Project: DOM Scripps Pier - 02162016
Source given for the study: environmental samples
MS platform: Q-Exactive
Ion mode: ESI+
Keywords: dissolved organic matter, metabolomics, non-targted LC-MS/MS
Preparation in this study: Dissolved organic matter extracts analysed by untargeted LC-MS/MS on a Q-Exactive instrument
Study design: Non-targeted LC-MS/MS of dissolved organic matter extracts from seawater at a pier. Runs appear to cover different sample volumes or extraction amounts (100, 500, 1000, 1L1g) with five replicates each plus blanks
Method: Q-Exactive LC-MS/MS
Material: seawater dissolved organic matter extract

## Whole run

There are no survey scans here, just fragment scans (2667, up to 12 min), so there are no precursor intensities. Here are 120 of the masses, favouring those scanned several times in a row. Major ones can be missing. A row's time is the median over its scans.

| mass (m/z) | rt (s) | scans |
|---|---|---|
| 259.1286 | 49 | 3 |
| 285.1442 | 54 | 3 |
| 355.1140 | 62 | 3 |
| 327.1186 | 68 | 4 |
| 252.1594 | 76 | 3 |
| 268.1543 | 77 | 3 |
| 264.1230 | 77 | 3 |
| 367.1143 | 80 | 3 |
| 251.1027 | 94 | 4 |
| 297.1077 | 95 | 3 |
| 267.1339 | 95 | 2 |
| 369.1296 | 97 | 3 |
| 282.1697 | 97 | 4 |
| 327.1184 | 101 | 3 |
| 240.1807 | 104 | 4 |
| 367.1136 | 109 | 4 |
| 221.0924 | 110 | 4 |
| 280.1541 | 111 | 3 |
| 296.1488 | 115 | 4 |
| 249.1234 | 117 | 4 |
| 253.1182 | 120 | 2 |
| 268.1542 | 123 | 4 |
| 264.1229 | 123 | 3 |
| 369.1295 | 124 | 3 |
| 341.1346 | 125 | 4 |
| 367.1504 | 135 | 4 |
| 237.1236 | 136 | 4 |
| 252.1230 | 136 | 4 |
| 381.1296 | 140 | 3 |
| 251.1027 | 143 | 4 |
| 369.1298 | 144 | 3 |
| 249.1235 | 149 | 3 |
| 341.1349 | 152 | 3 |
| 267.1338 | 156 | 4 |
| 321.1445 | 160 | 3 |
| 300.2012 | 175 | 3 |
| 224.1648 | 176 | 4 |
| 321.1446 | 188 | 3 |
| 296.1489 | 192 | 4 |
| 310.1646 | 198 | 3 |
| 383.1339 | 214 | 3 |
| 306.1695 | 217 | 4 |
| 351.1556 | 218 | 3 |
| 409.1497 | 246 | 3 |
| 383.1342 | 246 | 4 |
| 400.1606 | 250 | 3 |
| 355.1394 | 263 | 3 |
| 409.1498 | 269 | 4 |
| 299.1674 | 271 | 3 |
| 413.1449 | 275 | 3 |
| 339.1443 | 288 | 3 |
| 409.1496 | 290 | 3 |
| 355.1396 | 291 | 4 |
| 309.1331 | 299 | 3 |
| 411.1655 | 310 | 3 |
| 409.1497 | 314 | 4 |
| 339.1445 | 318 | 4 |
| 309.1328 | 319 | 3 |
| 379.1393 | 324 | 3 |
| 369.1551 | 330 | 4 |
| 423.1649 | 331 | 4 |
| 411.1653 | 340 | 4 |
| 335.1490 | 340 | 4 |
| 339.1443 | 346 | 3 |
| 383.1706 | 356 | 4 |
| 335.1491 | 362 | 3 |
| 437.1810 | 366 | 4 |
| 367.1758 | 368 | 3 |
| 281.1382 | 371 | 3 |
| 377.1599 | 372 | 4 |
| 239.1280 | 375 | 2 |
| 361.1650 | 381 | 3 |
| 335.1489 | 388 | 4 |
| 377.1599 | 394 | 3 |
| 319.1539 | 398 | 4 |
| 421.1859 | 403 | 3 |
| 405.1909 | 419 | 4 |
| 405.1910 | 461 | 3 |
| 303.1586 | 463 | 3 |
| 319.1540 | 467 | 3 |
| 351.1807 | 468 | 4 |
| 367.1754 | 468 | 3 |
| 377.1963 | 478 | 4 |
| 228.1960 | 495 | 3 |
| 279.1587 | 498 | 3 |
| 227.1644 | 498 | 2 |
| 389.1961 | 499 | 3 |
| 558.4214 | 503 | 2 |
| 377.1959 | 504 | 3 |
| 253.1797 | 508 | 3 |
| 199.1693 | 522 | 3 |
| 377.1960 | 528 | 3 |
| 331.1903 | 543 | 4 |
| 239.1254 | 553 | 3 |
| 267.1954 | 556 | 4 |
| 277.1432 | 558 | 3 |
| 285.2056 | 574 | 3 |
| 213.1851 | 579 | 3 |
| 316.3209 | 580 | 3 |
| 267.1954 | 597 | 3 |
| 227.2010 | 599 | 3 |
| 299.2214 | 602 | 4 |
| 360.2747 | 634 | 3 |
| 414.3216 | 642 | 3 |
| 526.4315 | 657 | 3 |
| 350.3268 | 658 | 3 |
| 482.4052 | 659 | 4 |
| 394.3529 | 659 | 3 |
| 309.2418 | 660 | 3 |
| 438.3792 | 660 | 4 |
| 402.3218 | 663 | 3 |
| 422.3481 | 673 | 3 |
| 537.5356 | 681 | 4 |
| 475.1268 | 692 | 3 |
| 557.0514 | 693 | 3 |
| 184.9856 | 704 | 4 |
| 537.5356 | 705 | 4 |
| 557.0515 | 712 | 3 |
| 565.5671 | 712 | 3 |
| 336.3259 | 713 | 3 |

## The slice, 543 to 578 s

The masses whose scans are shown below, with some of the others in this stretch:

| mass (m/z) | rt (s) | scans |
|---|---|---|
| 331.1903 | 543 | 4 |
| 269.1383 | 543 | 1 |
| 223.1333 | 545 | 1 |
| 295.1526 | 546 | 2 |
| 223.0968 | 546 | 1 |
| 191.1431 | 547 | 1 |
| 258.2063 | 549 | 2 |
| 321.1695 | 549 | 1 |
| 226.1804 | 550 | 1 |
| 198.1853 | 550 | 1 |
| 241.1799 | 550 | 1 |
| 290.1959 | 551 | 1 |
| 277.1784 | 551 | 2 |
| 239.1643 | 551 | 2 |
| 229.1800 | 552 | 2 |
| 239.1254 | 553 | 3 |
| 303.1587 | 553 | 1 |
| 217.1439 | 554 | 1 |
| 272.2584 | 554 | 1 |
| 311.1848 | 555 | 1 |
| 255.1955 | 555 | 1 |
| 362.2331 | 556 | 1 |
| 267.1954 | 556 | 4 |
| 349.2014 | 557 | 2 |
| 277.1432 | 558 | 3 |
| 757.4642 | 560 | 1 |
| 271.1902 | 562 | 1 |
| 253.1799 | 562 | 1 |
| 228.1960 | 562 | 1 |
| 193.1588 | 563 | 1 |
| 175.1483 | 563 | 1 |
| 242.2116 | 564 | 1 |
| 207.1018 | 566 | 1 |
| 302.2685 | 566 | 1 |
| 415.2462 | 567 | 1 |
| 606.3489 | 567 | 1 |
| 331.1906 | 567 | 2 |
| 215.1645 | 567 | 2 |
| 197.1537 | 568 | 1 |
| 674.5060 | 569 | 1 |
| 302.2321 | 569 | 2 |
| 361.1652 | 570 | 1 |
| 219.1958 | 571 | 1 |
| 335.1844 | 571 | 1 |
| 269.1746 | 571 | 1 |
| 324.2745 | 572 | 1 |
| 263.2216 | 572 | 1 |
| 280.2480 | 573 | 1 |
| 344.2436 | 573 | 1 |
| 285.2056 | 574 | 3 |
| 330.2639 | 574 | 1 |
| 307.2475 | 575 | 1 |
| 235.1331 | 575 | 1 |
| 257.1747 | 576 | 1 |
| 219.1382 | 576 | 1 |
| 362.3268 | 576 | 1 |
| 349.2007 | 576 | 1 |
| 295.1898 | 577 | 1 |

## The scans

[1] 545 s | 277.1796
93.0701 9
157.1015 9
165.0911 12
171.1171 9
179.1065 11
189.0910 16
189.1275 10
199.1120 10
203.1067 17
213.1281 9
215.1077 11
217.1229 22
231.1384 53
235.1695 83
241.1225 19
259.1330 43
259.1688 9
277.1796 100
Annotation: Ion formula C17H25O3+; adduct and structure open.
Assigned peaks: 277.1796 = precursor; 259.1688 = C17H23O2+ loss of H2O; 235.1695 = C15H23O2+ loss of C2H2O; 231.1384 = C15H19O2+ loss of C2H6O; 217.1229 = C14H17O2+ loss of C3H8O; 215.1077 = C14H15O2+; 213.1281 = C15H17O+; 203.1067 = C13H15O2+ loss of C4H10O; 199.1120 = C14H15O+; 189.1275 = C13H17O+ loss of C4H8O2; 189.0910 = C12H13O2+ loss of C5H12O; 179.1065 = C11H15O2+ loss of C6H10O; 171.1171 = C13H15+ loss of C4H10O3; 165.0911 = C10H13O2+ loss of C7H12O; 157.1015 = C12H13+ loss of C5H12O3; 93.0701 = C7H9+ loss of C10H16O3

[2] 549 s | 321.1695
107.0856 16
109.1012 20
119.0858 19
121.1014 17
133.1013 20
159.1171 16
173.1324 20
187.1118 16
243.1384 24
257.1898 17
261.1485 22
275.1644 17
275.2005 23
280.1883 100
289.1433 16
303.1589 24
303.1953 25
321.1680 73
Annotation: Ion C18H25O5+, likely [M+H]+ of C18H24O5; structure open.
Assigned peaks: 321.1680 = precursor; 303.1589 = C18H23O4+ loss of H2O; 289.1433 = C17H21O4+ loss of CH4O; 275.1644 = C17H23O3+ loss of CH2O2; 261.1485 = C16H21O3+ loss of C2H4O2; 243.1384 = C16H19O2+ loss of C2H6O3; 187.1118 = C13H15O+ loss of C5H10O4; 173.1324 = C13H17+ loss of C5H8O5; 159.1171 = C12H15+ loss of C6H10O5; 133.1013 = C10H13+ loss of C8H12O5; 121.1014 = C9H13+; 119.0858 = C9H11+; 109.1012 = C8H13+; 107.0856 = C8H11+

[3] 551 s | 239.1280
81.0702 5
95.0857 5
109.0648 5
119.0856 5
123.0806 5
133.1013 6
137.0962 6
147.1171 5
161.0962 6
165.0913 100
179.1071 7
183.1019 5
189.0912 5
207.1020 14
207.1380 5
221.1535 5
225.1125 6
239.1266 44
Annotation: Ion C13H19O4+, likely [M+H]+ of C13H18O4; structure open.
Assigned peaks: 239.1266 = precursor; 225.1125 = C12H17O4+ loss of CH2; 207.1020 = C12H15O3+ loss of CH4O; 189.0912 = C12H13O2+; 183.1019 = C10H15O3+ loss of C3H4O; 179.1071 = C11H15O2+ loss of C2H4O2; 165.0913 = C10H13O2+ loss of C3H6O2; 161.0962 = C11H13O+ loss of C2H6O3; 147.1171 = C11H15+ loss of C2H4O4; 137.0962 = C9H13O+ loss of C4H6O3; 133.1013 = C10H13+ loss of C3H6O4; 123.0806 = C8H11O+ loss of C5H8O3; 119.0856 = C9H11+ loss of C4H8O4; 109.0648 = C7H9O+ loss of C6H10O3; 95.0857 = C7H11+ loss of C6H8O4; 81.0702 = C6H9+ loss of C7H10O4

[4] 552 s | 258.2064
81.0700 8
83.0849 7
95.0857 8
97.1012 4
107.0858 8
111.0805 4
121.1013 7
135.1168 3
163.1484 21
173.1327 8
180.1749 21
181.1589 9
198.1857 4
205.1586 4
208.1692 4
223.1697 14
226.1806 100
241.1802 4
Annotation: Ion formula C14H28NO3+; adduct and structure open. Class: Fatty Acyls.
Assigned peaks: 241.1802 = C14H25O3+ loss of NH3; 226.1806 = C13H24NO2+ loss of CH4O; 223.1697 = C14H23O2+ loss of H2O + NH3; 208.1692 = C13H22NO+; 205.1586 = C14H21O+ loss of 2 H2O + NH3; 181.1589 = C12H21O+ loss of C2H7NO2; 180.1749 = C12H22N+ loss of C2H6O3; 173.1327 = C13H17+; 163.1484 = C12H19+; 121.1013 = C9H13+; 107.0858 = C8H11+; 95.0857 = C7H11+ loss of C7H17NO3; 83.0849 = C6H11+ loss of C8H17NO3; 81.0700 = C6H9+ loss of C8H19NO3

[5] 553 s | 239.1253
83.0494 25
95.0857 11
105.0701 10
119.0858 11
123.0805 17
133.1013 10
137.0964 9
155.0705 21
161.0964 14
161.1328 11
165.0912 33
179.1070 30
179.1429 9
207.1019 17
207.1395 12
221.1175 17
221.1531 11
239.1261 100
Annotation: Best ion formula, uncertain: C11H20NaO4+. This scan alone may not settle the call.
Assigned peaks: 239.1261 = precursor; 179.1070 = C11H15O2+; 165.0912 = C10H13O2+; 161.0964 = C11H13O+; 155.0705 = C8H11O3+; 137.0964 = C9H13O+; 133.1013 = C10H13+; 123.0805 = C8H11O+; 119.0858 = C9H11+; 105.0701 = C8H9+; 95.0857 = C7H11+ loss of C4H9NaO4; 83.0494 = C5H7O+ loss of C6H13NaO3

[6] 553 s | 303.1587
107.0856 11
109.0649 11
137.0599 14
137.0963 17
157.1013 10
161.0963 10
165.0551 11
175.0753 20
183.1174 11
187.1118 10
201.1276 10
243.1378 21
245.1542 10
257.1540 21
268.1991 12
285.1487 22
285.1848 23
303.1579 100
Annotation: Ion formula C18H23O4+; adduct and structure open.
Assigned peaks: 303.1579 = precursor; 285.1487 = C18H21O3+ loss of H2O; 257.1540 = C17H21O2+ loss of CH2O2; 245.1542 = C16H21O2+ loss of C2H2O2; 243.1378 = C16H19O2+ loss of C2H4O2; 201.1276 = C14H17O+ loss of C4H6O3; 187.1118 = C13H15O+ loss of C5H8O3; 183.1174 = C14H15+ loss of C4H8O4; 175.0753 = C11H11O2+ loss of C7H12O2; 165.0551 = C9H9O3+ loss of C9H14O; 161.0963 = C11H13O+ loss of C7H10O3; 157.1013 = C12H13+ loss of C6H10O4; 137.0963 = C9H13O+ loss of C9H10O3; 137.0599 = C8H9O2+ loss of C10H14O2; 109.0649 = C7H9O+ loss of C11H14O3; 107.0856 = C8H11+ loss of C10H12O4

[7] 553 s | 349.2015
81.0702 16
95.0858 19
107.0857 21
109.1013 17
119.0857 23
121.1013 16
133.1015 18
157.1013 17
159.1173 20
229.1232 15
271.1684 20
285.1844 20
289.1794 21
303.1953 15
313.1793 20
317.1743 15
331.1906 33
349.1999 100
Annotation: Ion formula C20H29O5+; adduct and structure open.
Assigned peaks: 349.1999 = precursor; 331.1906 = C20H27O4+ loss of H2O; 317.1743 = C19H25O4+ loss of CH4O; 313.1793 = C20H25O3+ loss of 2 H2O; 303.1953 = C19H27O3+ loss of CH2O2; 289.1794 = C18H25O3+ loss of C2H4O2; 285.1844 = C19H25O2+ loss of CH2O2 + H2O; 229.1232 = C15H17O2+ loss of C5H12O3; 159.1173 = C12H15+ loss of C8H14O5; 157.1013 = C12H13+ loss of C8H16O5; 133.1015 = C10H13+; 121.1013 = C9H13+; 119.0857 = C9H11+; 109.1013 = C8H13+; 107.0857 = C8H11+; 95.0858 = C7H11+; 81.0702 = C6H9+

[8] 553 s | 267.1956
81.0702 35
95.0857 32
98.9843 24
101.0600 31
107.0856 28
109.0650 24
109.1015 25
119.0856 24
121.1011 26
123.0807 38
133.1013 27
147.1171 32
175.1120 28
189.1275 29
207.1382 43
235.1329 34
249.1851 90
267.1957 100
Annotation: Ion formula C16H27O3+; adduct and structure open.
Assigned peaks: 267.1957 = precursor; 249.1851 = C16H25O2+ loss of H2O; 207.1382 = C13H19O2+ loss of C3H8O; 189.1275 = C13H17O+; 147.1171 = C11H15+ loss of C5H12O3; 133.1013 = C10H13+ loss of C6H14O3; 123.0807 = C8H11O+ loss of C8H16O2; 121.1011 = C9H13+ loss of C7H14O3; 119.0856 = C9H11+ loss of C7H16O3; 109.1015 = C8H13+ loss of C8H14O3; 109.0650 = C7H9O+ loss of C9H18O2; 107.0856 = C8H11+ loss of C8H16O3; 101.0600 = C5H9O2+ loss of C11H18O; 95.0857 = C7H11+ loss of C9H16O3; 81.0702 = C6H9+ loss of C10H18O3

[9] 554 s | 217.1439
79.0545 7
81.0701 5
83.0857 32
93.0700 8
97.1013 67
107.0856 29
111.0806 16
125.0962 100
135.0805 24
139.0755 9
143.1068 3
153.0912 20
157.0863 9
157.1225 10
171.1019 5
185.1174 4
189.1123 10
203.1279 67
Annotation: [M+H]+ of C11H20O4, probably Dimethyl azelate, COC(=O)CCCCCCCC(=O)OC. Class: Fatty Acyls.
Assigned peaks: 203.1279 = C10H19O4+ loss of CH2; 189.1123 = C9H17O4+ loss of C2H4; 185.1174 = C10H17O3+ loss of CH4O; 171.1019 = C9H15O3+ loss of C2H6O; 157.1225 = C9H17O2+ (*CCCCCCCC(=O)OC); 157.0863 = C8H13O3+ loss of C3H8O; 153.0912 = C9H13O2+; 139.0755 = C8H11O2+; 135.0805 = C9H11O+; 125.0962 = C8H13O+ loss of C3H8O3; 111.0806 = C7H11O+ loss of C4H10O3; 107.0856 = C8H11+; 97.1013 = C7H13+ loss of C4H8O4; 93.0700 = C7H9+; 83.0857 = C6H11+ loss of C5H10O4; 81.0701 = C6H9+ loss of C5H12O4; 79.0545 = C6H7+
Possible structures for C11H20O4 [M+H]+ (probability): 0.71 Dimethyl azelate, COC(=O)CCCCCCCC(=O)OC; 0.04 10-Methoxy-10-oxodecanoic acid, COC(=O)CCCCCCCCC(=O)O; 0.25 none of these

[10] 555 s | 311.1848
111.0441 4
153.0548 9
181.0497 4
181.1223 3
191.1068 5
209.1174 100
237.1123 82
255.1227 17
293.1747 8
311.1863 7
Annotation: Ion C17H27O5+, likely [M+H]+ of C17H26O5; structure open.
Assigned peaks: 311.1863 = precursor; 293.1747 = C17H25O4+ loss of H2O; 255.1227 = C13H19O5+ loss of C4H8; 237.1123 = C13H17O4+ loss of C4H10O; 209.1174 = C12H17O3+ loss of C5H10O2; 191.1068 = C12H15O2+ loss of C5H12O3; 181.0497 = C9H9O4+ loss of C8H18O; 153.0548 = C8H9O3+ loss of C9H18O2

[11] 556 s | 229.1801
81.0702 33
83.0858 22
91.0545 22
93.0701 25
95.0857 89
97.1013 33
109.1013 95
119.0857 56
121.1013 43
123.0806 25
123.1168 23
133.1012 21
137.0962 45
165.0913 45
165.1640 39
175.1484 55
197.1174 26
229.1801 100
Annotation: Ion formula C13H25O3+; adduct and structure open.
Assigned peaks: 229.1801 = precursor; 175.1484 = C13H19+ loss of 3 H2O; 165.1640 = C12H21+ loss of CH2O2 + H2O; 133.1012 = C10H13+; 123.1168 = C9H15+ loss of C4H10O3; 123.0806 = C8H11O+; 121.1013 = C9H13+; 119.0857 = C9H11+; 109.1013 = C8H13+ loss of C5H12O3; 97.1013 = C7H13+ loss of C6H12O3; 95.0857 = C7H11+ loss of C6H14O3; 93.0701 = C7H9+; 91.0545 = C7H7+; 83.0858 = C6H11+ loss of C7H14O3; 81.0702 = C6H9+ loss of C7H16O3

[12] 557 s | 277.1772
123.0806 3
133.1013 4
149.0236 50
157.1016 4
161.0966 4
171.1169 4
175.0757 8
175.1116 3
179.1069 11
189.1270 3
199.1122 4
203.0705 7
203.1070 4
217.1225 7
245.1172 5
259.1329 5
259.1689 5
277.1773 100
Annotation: Best ion formula, uncertain: C15H26NaO3+.

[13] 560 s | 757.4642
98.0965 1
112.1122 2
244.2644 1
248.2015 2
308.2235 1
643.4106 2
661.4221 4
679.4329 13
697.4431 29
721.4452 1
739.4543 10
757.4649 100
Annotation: Ion C42H65N2O10+, likely [M+H]+ of C42H64N2O10; structure open.
Assigned peaks: 757.4649 = precursor; 739.4543 = C42H63N2O9+ loss of H2O; 697.4431 = C40H61N2O8+ loss of C2H4O2; 679.4329 = C40H59N2O7+ loss of C2H6O3; 661.4221 = C40H57N2O6+; 643.4106 = C40H55N2O5+; 248.2015 = C16H26NO+; 112.1122 = C7H14N+
Possible structures for C42H64N2O10 [M+H]+ (probability): 0.05 CNCCNCC1(O)C2OC(=O)C=C2C2C(CC3(O)C2(C)CCC2C3(O)CC3CC(C(C)C4CCCC4)CCC4C(O)CCC2(C=O)C34OC(C)=O)C1O (in silico); 0.03 CNCCNCC1(O)C2OC(=O)C=C2C2C(CC3(OC(C)=O)C2(C)CCC2C3(O)CC3CC(C(C)C4CCCC4)CCC4C(O)CCC2(C=O)C34O)C1O (in silico); 0.03 CNCCNCC1(O)C2OC(=O)C=C2C2C(CC3(O)C2(C)CCC2C3(O)CC3CC(C(C)C4CCCC4)CCC4C(OC(C)=O)CCC2(C=O)C34O)C1O (in silico); 0.89 none of these

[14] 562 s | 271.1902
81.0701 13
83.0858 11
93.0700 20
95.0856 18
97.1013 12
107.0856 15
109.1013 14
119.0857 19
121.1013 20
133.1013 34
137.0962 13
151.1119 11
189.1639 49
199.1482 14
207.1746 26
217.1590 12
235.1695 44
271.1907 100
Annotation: Ion C15H27O4+, likely [M+H]+ of C15H26O4; structure open. Class: Fatty Acyls.
Assigned peaks: 271.1907 = precursor; 235.1695 = C15H23O2+ loss of 2 H2O; 217.1590 = C15H21O+ loss of 3 H2O; 207.1746 = C14H23O+ loss of CH2O2 + H2O; 199.1482 = C15H19+; 189.1639 = C14H21+; 151.1119 = C10H15O+ loss of C5H12O3; 137.0962 = C9H13O+ loss of C6H14O3; 133.1013 = C10H13+; 121.1013 = C9H13+ loss of C6H14O4; 119.0857 = C9H11+; 109.1013 = C8H13+ loss of C7H14O4; 107.0856 = C8H11+ loss of C7H16O4; 97.1013 = C7H13+ loss of C8H14O4; 95.0856 = C7H11+ loss of C8H16O4; 93.0700 = C7H9+ loss of C8H18O4; 83.0858 = C6H11+ loss of C9H16O4; 81.0701 = C6H9+ loss of C9H18O4

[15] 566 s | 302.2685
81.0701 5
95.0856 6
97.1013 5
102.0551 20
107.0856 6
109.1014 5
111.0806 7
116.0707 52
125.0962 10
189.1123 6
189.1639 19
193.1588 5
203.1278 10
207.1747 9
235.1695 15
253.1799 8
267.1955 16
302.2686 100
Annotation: Tentatively CCCCCCCCCCCCCNC(C(=O)O)C(C)O or a related isomer (C17H35NO3, [M+H]+).
Assigned peaks: 302.2686 = precursor; 207.1747 = C14H23O+; 189.1639 = C14H21+; 125.0962 = C8H13O+; 116.0707 = C5H10NO2+ loss of C12H26O; 111.0806 = C7H11O+; 109.1014 = C8H13+; 107.0856 = C8H11+; 102.0551 = C4H8NO2+; 97.1013 = C7H13+; 95.0856 = C7H11+; 81.0701 = C6H9+

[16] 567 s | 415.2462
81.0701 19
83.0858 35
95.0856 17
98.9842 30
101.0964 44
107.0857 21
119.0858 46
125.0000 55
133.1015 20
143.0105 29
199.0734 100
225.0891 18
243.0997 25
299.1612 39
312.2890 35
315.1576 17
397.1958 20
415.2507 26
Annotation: Likely bis(2-butoxyethyl) 2-(3-hydroxybutoxy)ethyl phosphate, CCCCOCCOP(=O)(OCCOCCCC)OCCOCCC(C)O or a close isomer (C18H39O8P, [M+H]+). Class: Organic phosphoric acids and derivatives.
Assigned peaks: 415.2507 = precursor; 315.1576 = C12H28O7P+ loss of C6H12O; 299.1612 = C12H28O6P+ loss of C6H12O2; 243.0997 = C8H20O6P+ loss of C10H20O2; 225.0891 = C8H18O5P+ loss of C10H22O3; 199.0734 = C6H16O5P+; 143.0105 = C2H8O5P+; 133.1015 = C10H13+; 125.0000 = C2H6O4P+; 119.0858 = C9H11+; 107.0857 = C8H11+; 101.0964 = C6H13O+; 98.9842 = H4O4P+; 95.0856 = C7H11+; 83.0858 = C6H11+; 81.0701 = C6H9+

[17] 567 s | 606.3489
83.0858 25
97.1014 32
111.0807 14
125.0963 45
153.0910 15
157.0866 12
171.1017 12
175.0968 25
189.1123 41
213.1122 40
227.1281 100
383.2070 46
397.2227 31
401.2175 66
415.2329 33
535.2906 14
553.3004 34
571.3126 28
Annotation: Best ion formula, uncertain: C29H52NO12+.
Assigned peaks: 571.3126 = C29H47O11+ loss of H2O + NH3; 553.3004 = C29H45O10+ loss of 2 H2O + NH3; 535.2906 = C29H43O9+; 415.2329 = C21H35O8+ loss of C8H17NO4; 401.2175 = C20H33O8+; 397.2227 = C21H33O7+; 383.2070 = C20H31O7+; 227.1281 = C12H19O4+; 213.1122 = C11H17O4+; 189.1123 = C9H17O4+; 175.0968 = C8H15O4+; 171.1017 = C9H15O3+; 157.0866 = C8H13O3+; 153.0910 = C9H13O2+; 125.0963 = C8H13O+; 111.0807 = C7H11O+; 97.1014 = C7H13+; 83.0858 = C6H11+

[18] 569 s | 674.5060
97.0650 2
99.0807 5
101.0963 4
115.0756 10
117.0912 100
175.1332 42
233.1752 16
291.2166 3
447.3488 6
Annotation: [M+NH4]+ of C33H68O12, probably PPG (11), CC(O)COC(C)COC(C)COC(C)COC(C)COC(C)COC(C)COC(C)COC(C)COC(C)COC(C)CO. Class: Organooxygen compounds.
Assigned peaks: 233.1752 = C12H25O4+; 175.1332 = C9H19O3+; 117.0912 = C6H13O2+; 115.0756 = C6H11O2+; 101.0963 = C6H13O+; 99.0807 = C6H11O+
Possible structures for C33H68O12 [M+NH4]+ (probability): 0.71 PPG (11), CC(O)COC(C)COC(C)COC(C)COC(C)COC(C)COC(C)COC(C)COC(C)COC(C)COC(C)CO; 0.29 none of these

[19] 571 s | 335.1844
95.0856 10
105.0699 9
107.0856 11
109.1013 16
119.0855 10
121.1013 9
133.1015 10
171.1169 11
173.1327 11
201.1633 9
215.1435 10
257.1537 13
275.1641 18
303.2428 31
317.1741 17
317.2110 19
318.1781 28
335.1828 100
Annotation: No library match. Formula: undetermined. Mass differences fit H2O to 317.1741, C2H4O2 to 275.1641, C6H10O5 to 173.1327. Fragments with one fitting formula: 173.1327 C13H17+, 171.1169 C13H15+, 133.1015 C10H13+, 121.1013 C9H13+, 119.0855 C9H11+, 109.1013 C8H13+, 107.0856 C8H11+, 105.0699 C8H9+, 95.0856 C7H11+.

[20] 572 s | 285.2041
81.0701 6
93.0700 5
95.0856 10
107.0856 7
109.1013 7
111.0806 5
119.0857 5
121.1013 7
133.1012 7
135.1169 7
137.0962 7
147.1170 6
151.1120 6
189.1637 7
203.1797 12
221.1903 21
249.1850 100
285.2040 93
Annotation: Ion formula C14H30NaO4+; adduct and structure open. This ion alone may not settle the call.

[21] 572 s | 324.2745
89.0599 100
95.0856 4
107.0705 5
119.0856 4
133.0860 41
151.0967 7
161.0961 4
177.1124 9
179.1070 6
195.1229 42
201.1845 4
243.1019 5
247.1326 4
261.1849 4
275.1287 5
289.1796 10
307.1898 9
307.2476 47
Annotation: [M+NH4]+ of C16H34O5; best candidate, uncertain: CCCCCCCCOCCOCCOCCOCCO.
Assigned peaks: 307.2476 = C16H35O5+ loss of NH3; 195.1229 = C8H19O5+ loss of C8H19N; 177.1124 = C8H17O4+; 151.0967 = C6H15O4+ loss of C10H23NO; 133.0860 = C6H13O3+; 119.0856 = C9H11+; 107.0705 = C4H11O3+; 95.0856 = C7H11+; 89.0599 = C4H9O2+
Possible structures for C16H34O5 [M+NH4]+ (probability): 0.69 CCCCCCCCOCCOCCOCCOCCO; 0.31 none of these

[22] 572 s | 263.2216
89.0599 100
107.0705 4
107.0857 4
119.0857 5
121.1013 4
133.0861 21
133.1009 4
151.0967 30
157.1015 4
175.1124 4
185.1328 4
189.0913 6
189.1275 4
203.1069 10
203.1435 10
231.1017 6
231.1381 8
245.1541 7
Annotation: Tentatively 2-[2-(2-octoxyethoxy)ethoxy]ethanol, CCCCCCCCOCCOCCOCCO or a related isomer (C14H30O4, [M+H]+). Class: Organooxygen compounds.
Assigned peaks: 151.0967 = C6H15O4+ loss of C8H16; 119.0857 = C9H11+; 107.0705 = C4H11O3+ loss of C10H20O
Possible structures for C14H30O4 [M+H]+ (probability): 0.20 2-[2-(2-octoxyethoxy)ethoxy]ethanol, CCCCCCCCOCCOCCOCCO; 0.80 none of these

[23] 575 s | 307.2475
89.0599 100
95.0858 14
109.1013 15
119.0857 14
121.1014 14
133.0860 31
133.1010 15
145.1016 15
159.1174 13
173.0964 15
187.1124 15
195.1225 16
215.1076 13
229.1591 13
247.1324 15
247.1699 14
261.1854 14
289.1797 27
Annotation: Appears at about the same time as scan 21, and together they fit one molecule, C16H34O5, as [M+NH4]+ there and [M+H]+ here. So this ion is probably C16H35O5+.
Assigned peaks: 195.1225 = C8H19O5+ loss of C8H16; 159.1174 = C12H15+; 145.1016 = C11H13+; 133.1010 = C10H13+; 133.0860 = C6H13O3+ loss of C10H22O2; 121.1014 = C9H13+; 119.0857 = C9H11+; 109.1013 = C8H13+; 95.0858 = C7H11+; 89.0599 = C4H9O2+

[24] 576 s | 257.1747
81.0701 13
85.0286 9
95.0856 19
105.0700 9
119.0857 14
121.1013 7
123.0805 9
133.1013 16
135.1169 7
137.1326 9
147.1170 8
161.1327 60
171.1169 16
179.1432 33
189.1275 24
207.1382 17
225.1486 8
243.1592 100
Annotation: Tentatively the lipid FA 13:2;O2 methyl ester (C14H24O4, [M+H]+).
Assigned peaks: 243.1592 = C13H23O4+ loss of CH2; 225.1486 = C13H21O3+ loss of CH4O; 207.1382 = C13H19O2+; 189.1275 = C13H17O+; 179.1432 = C12H19O+ loss of C2H6O3; 171.1169 = C13H15+; 161.1327 = C12H17+; 147.1170 = C11H15+; 137.1326 = C10H17+ loss of C4H8O4; 135.1169 = C10H15+ loss of C4H10O4; 133.1013 = C10H13+; 123.0805 = C8H11O+ loss of C6H14O3; 121.1013 = C9H13+ loss of C5H12O4; 119.0857 = C9H11+; 105.0700 = C8H9+; 95.0856 = C7H11+ loss of C7H14O4; 85.0286 = C4H5O2+ loss of C10H20O2; 81.0701 = C6H9+ loss of C8H16O4

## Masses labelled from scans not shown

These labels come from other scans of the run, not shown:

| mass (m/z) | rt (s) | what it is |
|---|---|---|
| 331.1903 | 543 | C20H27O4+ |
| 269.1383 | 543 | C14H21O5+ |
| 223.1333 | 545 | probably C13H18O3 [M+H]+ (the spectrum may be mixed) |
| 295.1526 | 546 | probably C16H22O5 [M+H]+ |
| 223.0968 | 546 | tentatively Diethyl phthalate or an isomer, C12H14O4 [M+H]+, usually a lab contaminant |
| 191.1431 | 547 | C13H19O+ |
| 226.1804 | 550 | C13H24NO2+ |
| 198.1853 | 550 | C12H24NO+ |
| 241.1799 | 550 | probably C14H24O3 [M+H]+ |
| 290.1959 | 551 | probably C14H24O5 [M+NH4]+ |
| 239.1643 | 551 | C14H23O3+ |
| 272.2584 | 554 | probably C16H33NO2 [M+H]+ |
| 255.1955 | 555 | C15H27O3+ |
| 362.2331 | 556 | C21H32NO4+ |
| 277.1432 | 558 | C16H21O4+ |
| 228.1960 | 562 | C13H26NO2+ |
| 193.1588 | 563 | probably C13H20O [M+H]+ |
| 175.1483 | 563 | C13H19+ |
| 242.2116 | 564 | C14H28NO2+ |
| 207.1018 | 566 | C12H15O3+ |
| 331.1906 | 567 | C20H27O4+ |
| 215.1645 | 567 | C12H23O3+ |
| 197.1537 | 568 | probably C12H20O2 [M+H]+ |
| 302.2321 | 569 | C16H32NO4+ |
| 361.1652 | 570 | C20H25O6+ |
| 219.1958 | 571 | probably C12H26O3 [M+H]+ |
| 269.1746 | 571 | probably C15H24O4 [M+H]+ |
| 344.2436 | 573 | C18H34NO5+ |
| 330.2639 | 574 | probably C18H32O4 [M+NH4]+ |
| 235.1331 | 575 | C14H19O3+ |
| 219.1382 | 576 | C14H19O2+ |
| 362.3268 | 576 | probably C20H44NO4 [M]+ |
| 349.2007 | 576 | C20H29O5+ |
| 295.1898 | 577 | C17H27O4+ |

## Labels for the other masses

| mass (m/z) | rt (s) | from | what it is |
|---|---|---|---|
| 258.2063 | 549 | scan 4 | C14H28NO3+ |
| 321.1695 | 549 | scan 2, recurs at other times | probably C18H24O5 [M+H]+ (perhaps background, or a peak's tail) |
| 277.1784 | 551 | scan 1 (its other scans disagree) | C17H25O3+ |
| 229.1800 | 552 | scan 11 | C13H25O3+ |
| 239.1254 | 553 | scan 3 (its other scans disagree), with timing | probably C13H18O4 [M+H]+, though it may just be [M+Na]+ of the molecule that gives 217.1439 (likely Dimethyl azelate) |
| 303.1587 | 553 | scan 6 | C18H23O4+ |
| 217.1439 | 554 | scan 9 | likely Dimethyl azelate, C11H20O4 [M+H]+ |
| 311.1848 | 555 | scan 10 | probably C17H26O5 [M+H]+ |
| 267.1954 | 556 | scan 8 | C16H27O3+ |
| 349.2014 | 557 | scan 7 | C20H29O5+ |
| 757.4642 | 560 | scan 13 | probably C42H64N2O10 [M+H]+ |
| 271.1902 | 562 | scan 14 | probably C15H26O4 [M+H]+ |
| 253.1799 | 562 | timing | probably [M+H-H2O]+ of the molecule that gives 271.1902 (C15H26O4) |
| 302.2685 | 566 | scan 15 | tentatively CCCCCCCCCCCCCNC(C(=O)O)C(C)O or an isomer, C17H35NO3 [M+H]+ |
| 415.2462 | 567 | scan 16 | likely bis(2-butoxyethyl) 2-(3-hydroxybutoxy)ethyl phosphate or an isomer, C18H39O8P [M+H]+, usually a lab contaminant |
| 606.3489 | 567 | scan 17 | tentatively C29H52NO12+ |
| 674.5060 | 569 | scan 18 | likely PPG (11), C33H68O12 [M+NH4]+, usually a lab contaminant |
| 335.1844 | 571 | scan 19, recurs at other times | unknown (perhaps background, or a peak's tail) |
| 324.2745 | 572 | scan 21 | tentatively CCCCCCCCOCCOCCOCCOCCO, C16H34O5 [M+NH4]+, usually a lab contaminant |
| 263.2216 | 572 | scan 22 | tentatively 2-[2-(2-octoxyethoxy)ethoxy]ethanol or an isomer, C14H30O4 [M+H]+, usually a lab contaminant |
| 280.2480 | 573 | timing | probably [M+NH4]+ of the molecule that gives 263.2216 (tentatively 2-[2-(2-octoxyethoxy)ethoxy]ethanol or an isomer), usually a lab contaminant |
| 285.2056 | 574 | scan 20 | probably C14H30NaO4+ |
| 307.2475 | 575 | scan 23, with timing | probably [M+H]+ of the molecule that gives 324.2745 (tentatively CCCCCCCCOCCOCCOCCOCCO), usually a lab contaminant |
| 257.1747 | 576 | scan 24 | tentatively FA 13:2;O2 methyl ester, C14H24O4 [M+H]+ |

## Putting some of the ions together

- At 562 s, 2 masses probably come from one molecule, C15H26O4: 271.1902 [M+H]+ and 253.1799 [M+H-H2O]+.
- At 572 s, 2 masses probably come from one molecule, tentatively CCCCCCCCOCCOCCOCCOCCO (C16H34O5), usually a lab contaminant: 324.2745 [M+NH4]+ and 307.2475 [M+H]+.
- At 572 s, 2 masses probably come from one molecule, tentatively 2-[2-(2-octoxyethoxy)ethoxy]ethanol or an isomer (C14H30O4), usually a lab contaminant: 263.2216 [M+H]+ and 280.2480 [M+NH4]+.